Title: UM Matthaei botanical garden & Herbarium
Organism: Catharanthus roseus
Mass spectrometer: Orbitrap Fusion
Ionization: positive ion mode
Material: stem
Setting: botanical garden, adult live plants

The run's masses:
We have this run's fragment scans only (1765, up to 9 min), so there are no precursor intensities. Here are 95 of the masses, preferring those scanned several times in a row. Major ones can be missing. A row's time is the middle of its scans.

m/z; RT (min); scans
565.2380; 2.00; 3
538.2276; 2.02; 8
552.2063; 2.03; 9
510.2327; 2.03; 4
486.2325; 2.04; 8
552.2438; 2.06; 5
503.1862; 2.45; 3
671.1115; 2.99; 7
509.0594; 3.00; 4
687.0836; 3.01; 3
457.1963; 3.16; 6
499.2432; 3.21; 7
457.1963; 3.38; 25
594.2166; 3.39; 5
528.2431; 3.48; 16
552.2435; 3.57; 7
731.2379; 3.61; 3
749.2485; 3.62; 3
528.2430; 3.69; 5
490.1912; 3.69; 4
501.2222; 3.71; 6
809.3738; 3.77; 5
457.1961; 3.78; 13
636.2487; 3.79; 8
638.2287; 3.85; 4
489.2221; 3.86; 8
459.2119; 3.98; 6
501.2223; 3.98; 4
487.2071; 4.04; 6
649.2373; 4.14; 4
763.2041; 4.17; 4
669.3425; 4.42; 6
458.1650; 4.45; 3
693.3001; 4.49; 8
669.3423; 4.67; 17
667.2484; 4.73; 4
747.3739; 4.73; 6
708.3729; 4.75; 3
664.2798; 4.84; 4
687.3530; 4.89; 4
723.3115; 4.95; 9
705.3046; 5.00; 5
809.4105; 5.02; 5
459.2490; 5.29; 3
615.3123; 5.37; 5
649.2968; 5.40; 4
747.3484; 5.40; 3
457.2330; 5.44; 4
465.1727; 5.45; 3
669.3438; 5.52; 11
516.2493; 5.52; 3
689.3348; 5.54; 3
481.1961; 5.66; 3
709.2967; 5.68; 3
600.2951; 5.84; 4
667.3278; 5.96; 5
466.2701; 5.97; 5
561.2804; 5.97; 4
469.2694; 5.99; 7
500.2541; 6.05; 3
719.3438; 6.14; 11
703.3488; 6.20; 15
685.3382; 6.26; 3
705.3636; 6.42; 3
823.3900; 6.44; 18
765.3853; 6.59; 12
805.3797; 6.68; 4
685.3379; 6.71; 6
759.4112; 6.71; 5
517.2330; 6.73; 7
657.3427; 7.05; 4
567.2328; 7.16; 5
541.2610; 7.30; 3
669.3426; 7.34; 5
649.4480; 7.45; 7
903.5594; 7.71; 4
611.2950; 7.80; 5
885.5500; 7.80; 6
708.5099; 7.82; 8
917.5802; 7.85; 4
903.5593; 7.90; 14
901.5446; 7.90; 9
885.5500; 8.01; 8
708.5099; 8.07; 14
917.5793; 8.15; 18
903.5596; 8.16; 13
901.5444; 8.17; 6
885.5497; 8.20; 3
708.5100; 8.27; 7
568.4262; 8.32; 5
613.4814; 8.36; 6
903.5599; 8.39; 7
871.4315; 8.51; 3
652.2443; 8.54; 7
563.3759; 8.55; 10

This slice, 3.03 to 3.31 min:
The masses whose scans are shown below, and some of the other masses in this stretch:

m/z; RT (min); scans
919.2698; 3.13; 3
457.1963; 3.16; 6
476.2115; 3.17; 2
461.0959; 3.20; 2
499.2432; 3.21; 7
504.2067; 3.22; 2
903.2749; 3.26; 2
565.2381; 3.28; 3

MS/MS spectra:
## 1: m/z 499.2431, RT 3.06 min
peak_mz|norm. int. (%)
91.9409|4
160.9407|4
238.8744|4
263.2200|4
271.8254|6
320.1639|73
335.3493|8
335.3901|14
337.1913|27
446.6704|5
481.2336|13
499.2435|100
C27H35N2O7+; most likely C27H34N2O7 as [M+H]+. No structure assigned. This scan alone may not settle the call. Estimated probability 0.92.
Assigned peaks:
320.1639 C21H22NO2+
337.1913 C21H25N2O2+
481.2336 C27H33N2O6+ (loss of H2O)
499.2435 precursor

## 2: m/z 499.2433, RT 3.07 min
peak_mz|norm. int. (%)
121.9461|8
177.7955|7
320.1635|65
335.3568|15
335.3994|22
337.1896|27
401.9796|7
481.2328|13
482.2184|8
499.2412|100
Neutral losses: NH3 to 482.2184, H2O to 481.2328, C6H10O5 to 337.1896. No formula scored well. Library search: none.

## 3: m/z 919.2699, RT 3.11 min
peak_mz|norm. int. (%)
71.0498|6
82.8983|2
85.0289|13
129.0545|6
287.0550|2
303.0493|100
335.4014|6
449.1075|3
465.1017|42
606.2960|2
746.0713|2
C39H51O25+; most likely C39H50O25 as [M+H]+. No structure assigned. Estimated probability 0.98. Class: Flavonoids.
Structure candidates for C39H50O25 [M+H]+, most likely first:
24% CC1OC(OCC2OC(Oc3c(-c4ccc(O)c(O)c4)oc4cc(OC5OC(CO)C(O)C(O)C5O)cc(O)c4c3=O)C(OC3OC(C)C(O)C(O)C3O)C(O)C2O)C(O)C(O)C1O
14% Quercetin 3-(glucosyl-(1->4)-rhamnoside) 7-rutinoside, CC1OC(OCC2OC(Oc3cc(O)c4c(=O)c(OC5OC(C)C(OC6OC(CO)C(O)C(O)C6O)C(O)C5O)c(-c5ccc(O)c(O)c5)oc4c3)C(O)C(O)C2O)C(O)C(O)C1O
6% CC1OC(OCC2OC(OC3C(Oc4c(-c5ccc(O)c(O)c5)oc5cc(OC6OC(C)C(O)C(O)C6O)cc(O)c5c4=O)OC(CO)C(O)C3O)C(O)C(O)C2O)C(O)C(O)C1O
56% something else
Assigned peaks:
71.0498 C4H7O+
85.0289 C4H5O2+
129.0545 C6H9O3+
303.0493 C15H11O7+
465.1017 C21H21O12+

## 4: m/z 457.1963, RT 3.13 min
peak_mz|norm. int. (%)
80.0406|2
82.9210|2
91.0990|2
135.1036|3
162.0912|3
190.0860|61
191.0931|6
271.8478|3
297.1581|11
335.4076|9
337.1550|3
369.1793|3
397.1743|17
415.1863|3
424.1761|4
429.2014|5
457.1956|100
C24H29N2O7+; most likely C24H28N2O7 as [M+H]+. No structure assigned. Estimated probability 0.84.
Assigned peaks:
162.0912 C10H12NO+
190.0860 C11H12NO2+
297.1581 C15H23NO5+•
337.1550 C20H21N2O3+
397.1743 C22H25N2O5+ (loss of C2H4O2)
415.1863 C22H27N2O6+ (loss of C2H2O)
429.2014 C23H29N2O6+ (loss of CO)
457.1956 precursor

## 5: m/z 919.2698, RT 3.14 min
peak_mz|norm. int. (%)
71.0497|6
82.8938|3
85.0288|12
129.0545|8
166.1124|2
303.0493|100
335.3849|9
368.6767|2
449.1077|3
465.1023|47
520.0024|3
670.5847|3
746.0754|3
C39H51O25+; most likely C39H50O25 as [M+H]+. No structure assigned. Estimated probability 0.98. Class: Flavonoids.
Structure candidates for C39H50O25 [M+H]+, most likely first:
24% CC1OC(OCC2OC(Oc3c(-c4ccc(O)c(O)c4)oc4cc(OC5OC(CO)C(O)C(O)C5O)cc(O)c4c3=O)C(OC3OC(C)C(O)C(O)C3O)C(O)C2O)C(O)C(O)C1O
14% Quercetin 3-(glucosyl-(1->4)-rhamnoside) 7-rutinoside, CC1OC(OCC2OC(Oc3cc(O)c4c(=O)c(OC5OC(C)C(OC6OC(CO)C(O)C(O)C6O)C(O)C5O)c(-c5ccc(O)c(O)c5)oc4c3)C(O)C(O)C2O)C(O)C(O)C1O
6% CC1OC(OCC2OC(OC3C(Oc4c(-c5ccc(O)c(O)c5)oc5cc(OC6OC(C)C(O)C(O)C6O)cc(O)c5c4=O)OC(CO)C(O)C3O)C(O)C(O)C2O)C(O)C(O)C1O
56% something else
Assigned peaks:
71.0497 C4H7O+
85.0288 C4H5O2+
129.0545 C6H9O3+
303.0493 C15H11O7+
465.1023 C21H21O12+

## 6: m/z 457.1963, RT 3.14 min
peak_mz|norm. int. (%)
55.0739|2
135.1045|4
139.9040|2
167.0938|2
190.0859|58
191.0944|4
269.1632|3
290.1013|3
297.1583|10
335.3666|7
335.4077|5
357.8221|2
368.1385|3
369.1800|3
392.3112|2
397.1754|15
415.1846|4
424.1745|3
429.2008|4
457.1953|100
C24H29N2O7+; most likely C24H28N2O7 as [M+H]+. No structure assigned. Estimated probability 0.83.
Assigned peaks:
190.0859 C11H12NO2+
290.1013 C15H16NO5+
297.1583 C15H23NO5+•
369.1800 C21H25N2O4+ (loss of C3H4O3)
397.1754 C22H25N2O5+ (loss of C2H4O2)
415.1846 C22H27N2O6+ (loss of C2H2O)
429.2008 C23H29N2O6+ (loss of CO)
457.1953 precursor

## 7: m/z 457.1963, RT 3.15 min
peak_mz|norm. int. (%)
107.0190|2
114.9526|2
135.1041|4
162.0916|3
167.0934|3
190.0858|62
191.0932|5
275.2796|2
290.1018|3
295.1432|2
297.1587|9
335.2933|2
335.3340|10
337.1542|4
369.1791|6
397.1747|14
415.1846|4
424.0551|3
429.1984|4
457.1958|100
C24H29N2O7+; most likely C24H28N2O7 as [M+H]+. No structure assigned. Estimated probability 0.84.
Assigned peaks:
162.0916 C10H12NO+
190.0858 C11H12NO2+
290.1018 C15H16NO5+
297.1587 C18H21N2O2+
337.1542 C20H21N2O3+
397.1747 C22H25N2O5+ (loss of C2H4O2)
415.1846 C22H27N2O6+ (loss of C2H2O)
457.1958 precursor

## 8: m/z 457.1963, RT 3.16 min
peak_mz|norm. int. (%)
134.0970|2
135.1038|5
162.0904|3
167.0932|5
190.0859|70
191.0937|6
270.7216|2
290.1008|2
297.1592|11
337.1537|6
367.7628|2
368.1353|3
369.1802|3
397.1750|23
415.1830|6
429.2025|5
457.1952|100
C24H29N2O7+; most likely C24H28N2O7 as [M+H]+. No structure assigned. Estimated probability 0.86.
Assigned peaks:
190.0859 C11H12NO2+
297.1592 C18H21N2O2+
337.1537 C20H21N2O3+
369.1802 C21H25N2O4+ (loss of C3H4O3)
397.1750 C22H25N2O5+ (loss of C2H4O2)
429.2025 C23H29N2O6+ (loss of CO)
457.1952 precursor

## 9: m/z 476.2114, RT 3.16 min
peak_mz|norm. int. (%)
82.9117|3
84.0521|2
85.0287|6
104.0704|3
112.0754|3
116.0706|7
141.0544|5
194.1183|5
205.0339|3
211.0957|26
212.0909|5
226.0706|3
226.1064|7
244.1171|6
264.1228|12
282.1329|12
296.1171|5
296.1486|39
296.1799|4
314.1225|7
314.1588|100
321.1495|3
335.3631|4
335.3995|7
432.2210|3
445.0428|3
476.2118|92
Ion formula probably C21H34NO11+. This scan alone may not settle the call. Estimated probability 0.82.
Assigned peaks:
85.0287 C4H5O2+
141.0544 C7H9O3+
194.1183 C11H16NO2+
211.0957 C11H15O4+
212.0909 C10H14NO4+
244.1171 C11H18NO5+
264.1228 C14H18NO4+
282.1329 C14H20NO5+
296.1486 C15H22NO5+
314.1225 C14H20NO7+
314.1588 C15H24NO6+
476.2118 precursor

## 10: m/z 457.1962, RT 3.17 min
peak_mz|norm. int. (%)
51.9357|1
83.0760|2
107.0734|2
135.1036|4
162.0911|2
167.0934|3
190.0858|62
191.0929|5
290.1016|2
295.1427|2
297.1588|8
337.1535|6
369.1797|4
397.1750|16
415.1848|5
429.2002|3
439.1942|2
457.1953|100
C24H29N2O7+; most likely C24H28N2O7 as [M+H]+. No structure assigned. Estimated probability 0.86.
Assigned peaks:
190.0858 C11H12NO2+
297.1588 C18H21N2O2+
337.1535 C20H21N2O3+
369.1797 C21H25N2O4+ (loss of C3H4O3)
397.1750 C22H25N2O5+ (loss of C2H4O2)
415.1848 C22H27N2O6+ (loss of C2H2O)
429.2002 C23H29N2O6+ (loss of CO)
457.1953 precursor

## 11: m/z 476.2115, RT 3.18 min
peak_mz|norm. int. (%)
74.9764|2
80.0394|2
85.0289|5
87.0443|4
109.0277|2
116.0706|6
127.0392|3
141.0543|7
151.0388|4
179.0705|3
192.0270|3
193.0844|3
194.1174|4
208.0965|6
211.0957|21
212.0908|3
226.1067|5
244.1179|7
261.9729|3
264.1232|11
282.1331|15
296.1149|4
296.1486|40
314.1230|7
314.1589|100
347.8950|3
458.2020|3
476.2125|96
Ion formula probably C21H34NO11+. This scan alone may not settle the call. Estimated probability 0.85.
Assigned peaks:
85.0289 C4H5O2+
87.0443 C4H7O2+
141.0543 C7H9O3+
151.0388 C8H7O3+
194.1174 C11H16NO2+
208.0965 C11H14NO3+
211.0957 C11H15O4+
226.1067 C11H16NO4+
244.1179 C11H18NO5+
264.1232 C14H18NO4+
282.1331 C14H20NO5+
296.1486 C15H22NO5+
314.1230 C14H20NO7+
314.1589 C15H24NO6+
476.2125 precursor

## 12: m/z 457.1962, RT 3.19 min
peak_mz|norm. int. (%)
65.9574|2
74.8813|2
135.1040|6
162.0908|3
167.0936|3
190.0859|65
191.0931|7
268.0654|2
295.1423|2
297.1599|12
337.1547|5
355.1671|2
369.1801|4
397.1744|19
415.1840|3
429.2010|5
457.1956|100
C24H29N2O7+; most likely C24H28N2O7 as [M+H]+. No structure assigned. Estimated probability 0.86.
Assigned peaks:
162.0908 C10H12NO+
190.0859 C11H12NO2+
297.1599 C18H21N2O2+
337.1547 C20H21N2O3+
369.1801 C21H25N2O4+ (loss of C3H4O3)
397.1744 C22H25N2O5+ (loss of C2H4O2)
429.2010 C23H29N2O6+ (loss of CO)
457.1956 precursor

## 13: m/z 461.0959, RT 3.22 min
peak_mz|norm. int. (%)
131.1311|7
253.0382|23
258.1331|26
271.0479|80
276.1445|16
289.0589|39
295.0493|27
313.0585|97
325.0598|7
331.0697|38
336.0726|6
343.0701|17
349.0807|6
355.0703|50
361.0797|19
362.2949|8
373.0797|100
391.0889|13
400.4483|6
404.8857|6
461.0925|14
Reads as metal adduct ion. Estimated probability 0.74.

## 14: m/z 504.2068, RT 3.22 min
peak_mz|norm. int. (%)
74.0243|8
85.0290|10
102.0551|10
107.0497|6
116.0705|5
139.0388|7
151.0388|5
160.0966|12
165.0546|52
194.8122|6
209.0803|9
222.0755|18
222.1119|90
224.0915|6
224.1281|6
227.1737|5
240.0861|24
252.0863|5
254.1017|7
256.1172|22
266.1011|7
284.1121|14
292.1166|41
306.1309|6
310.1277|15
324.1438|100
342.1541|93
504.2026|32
C22H34NO12+; most likely C22H33NO12 as [M+H]+. No structure assigned. Estimated probability 0.85.
Assigned peaks:
74.0243 C2H4NO2+
85.0290 C4H5O2+
102.0551 C4H8NO2+
107.0497 C7H7O+
116.0705 C5H10NO2+
139.0388 C7H7O3+
151.0388 C8H7O3+
160.0966 C7H14NO3+
165.0546 C9H9O3+
209.0803 C11H13O4+
222.0755 C11H12NO4+
222.1119 C12H16NO3+
224.0915 C11H14NO4+
224.1281 C12H18NO3+
240.0861 C11H14NO5+
252.0863 C12H14NO5+
254.1017 C12H16NO5+
256.1172 C12H18NO5+
284.1121 C13H18NO6+
310.1277 C15H20NO6+
324.1438 C16H22NO6+
342.1541 C16H24NO7+
504.2026 precursor

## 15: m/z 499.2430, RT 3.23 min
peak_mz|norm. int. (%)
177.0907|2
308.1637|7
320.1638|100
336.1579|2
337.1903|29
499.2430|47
C27H35N2O7+; most likely C27H34N2O7 as [M+H]+. No structure assigned. Estimated probability 0.98.
Assigned peaks:
308.1637 C20H22NO2+
320.1638 C21H22NO2+
337.1903 C21H25N2O2+
499.2430 precursor

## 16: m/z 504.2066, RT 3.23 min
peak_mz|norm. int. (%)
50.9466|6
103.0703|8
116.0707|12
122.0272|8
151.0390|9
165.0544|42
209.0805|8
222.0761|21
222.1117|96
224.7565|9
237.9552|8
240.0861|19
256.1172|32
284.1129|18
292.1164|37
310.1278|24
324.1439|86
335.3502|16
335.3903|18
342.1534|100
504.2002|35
C22H34NO12+; most likely C22H33NO12 as [M+H]+. No structure assigned. Estimated probability 0.83. Class: Prenol lipids.
Assigned peaks:
116.0707 C5H10NO2+
151.0390 C8H7O3+
165.0544 C9H9O3+
209.0805 C11H13O4+
222.0761 C11H12NO4+
222.1117 C12H16NO3+
240.0861 C11H14NO5+
256.1172 C12H18NO5+
284.1129 C13H18NO6+
310.1278 C15H20NO6+
324.1439 C16H22NO6+
342.1534 C16H24NO7+

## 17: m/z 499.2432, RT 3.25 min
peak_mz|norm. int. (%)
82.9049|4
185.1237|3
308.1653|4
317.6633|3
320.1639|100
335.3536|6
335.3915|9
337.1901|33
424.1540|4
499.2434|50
Ion formula probably C27H35N2O7+. Estimated probability 0.57.
Assigned peaks:
308.1653 C20H22NO2+
320.1639 C21H22NO2+
337.1901 C21H25N2O2+
499.2434 precursor

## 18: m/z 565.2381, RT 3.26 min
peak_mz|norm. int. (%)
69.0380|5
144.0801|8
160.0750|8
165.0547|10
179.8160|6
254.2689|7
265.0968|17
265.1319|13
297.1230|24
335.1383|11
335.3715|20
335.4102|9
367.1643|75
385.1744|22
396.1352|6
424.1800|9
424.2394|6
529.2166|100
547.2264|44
Ion formula probably C27H37N2O11+. Estimated probability 0.71.
Assigned peaks:
144.0801 C10H10N+
160.0750 C10H10NO+
165.0547 C9H9O3+
265.0968 C16H13N2O2+
265.1319 C14H19NO4+•
297.1230 C17H17N2O3+
335.1383 C17H21NO6+•
367.1643 C21H23N2O4+
385.1744 C21H25N2O5+
424.1800 C17H30NO11+
529.2166 C27H33N2O9+ (loss of 2 H2O)
547.2264 C27H35N2O10+ (loss of H2O)

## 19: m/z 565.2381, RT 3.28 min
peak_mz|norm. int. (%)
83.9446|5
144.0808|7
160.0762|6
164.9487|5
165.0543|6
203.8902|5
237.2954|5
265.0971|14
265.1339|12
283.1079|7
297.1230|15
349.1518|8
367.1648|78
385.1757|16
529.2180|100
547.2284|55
Ion formula probably C27H37N2O11+. Estimated probability 0.71.
Assigned peaks:
144.0808 C10H10N+
160.0762 C10H10NO+
165.0543 C9H9O3+
265.0971 C16H13N2O2+
265.1339 C17H17N2O+
283.1079 C16H15N2O3+
297.1230 C17H17N2O3+
367.1648 C21H23N2O4+
385.1757 C21H25N2O5+
529.2180 C27H33N2O9+ (loss of 2 H2O)
547.2284 C27H35N2O10+ (loss of H2O)

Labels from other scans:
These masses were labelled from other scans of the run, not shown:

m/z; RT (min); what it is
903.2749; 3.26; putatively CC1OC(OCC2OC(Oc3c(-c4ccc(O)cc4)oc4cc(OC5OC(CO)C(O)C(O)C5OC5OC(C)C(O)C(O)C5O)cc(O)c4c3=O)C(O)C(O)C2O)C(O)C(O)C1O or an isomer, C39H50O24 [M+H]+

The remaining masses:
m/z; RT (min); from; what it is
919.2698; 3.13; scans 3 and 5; probably C39H50O25 [M+H]+
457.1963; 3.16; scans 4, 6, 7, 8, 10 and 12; probably C24H28N2O7 [M+H]+
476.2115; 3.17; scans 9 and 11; tentatively C21H34NO11+
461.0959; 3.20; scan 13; probably a metal adduct ion
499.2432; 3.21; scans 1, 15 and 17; probably C27H34N2O7 [M+H]+
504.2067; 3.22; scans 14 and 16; probably C22H33NO12 [M+H]+
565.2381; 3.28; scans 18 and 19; tentatively C27H37N2O11+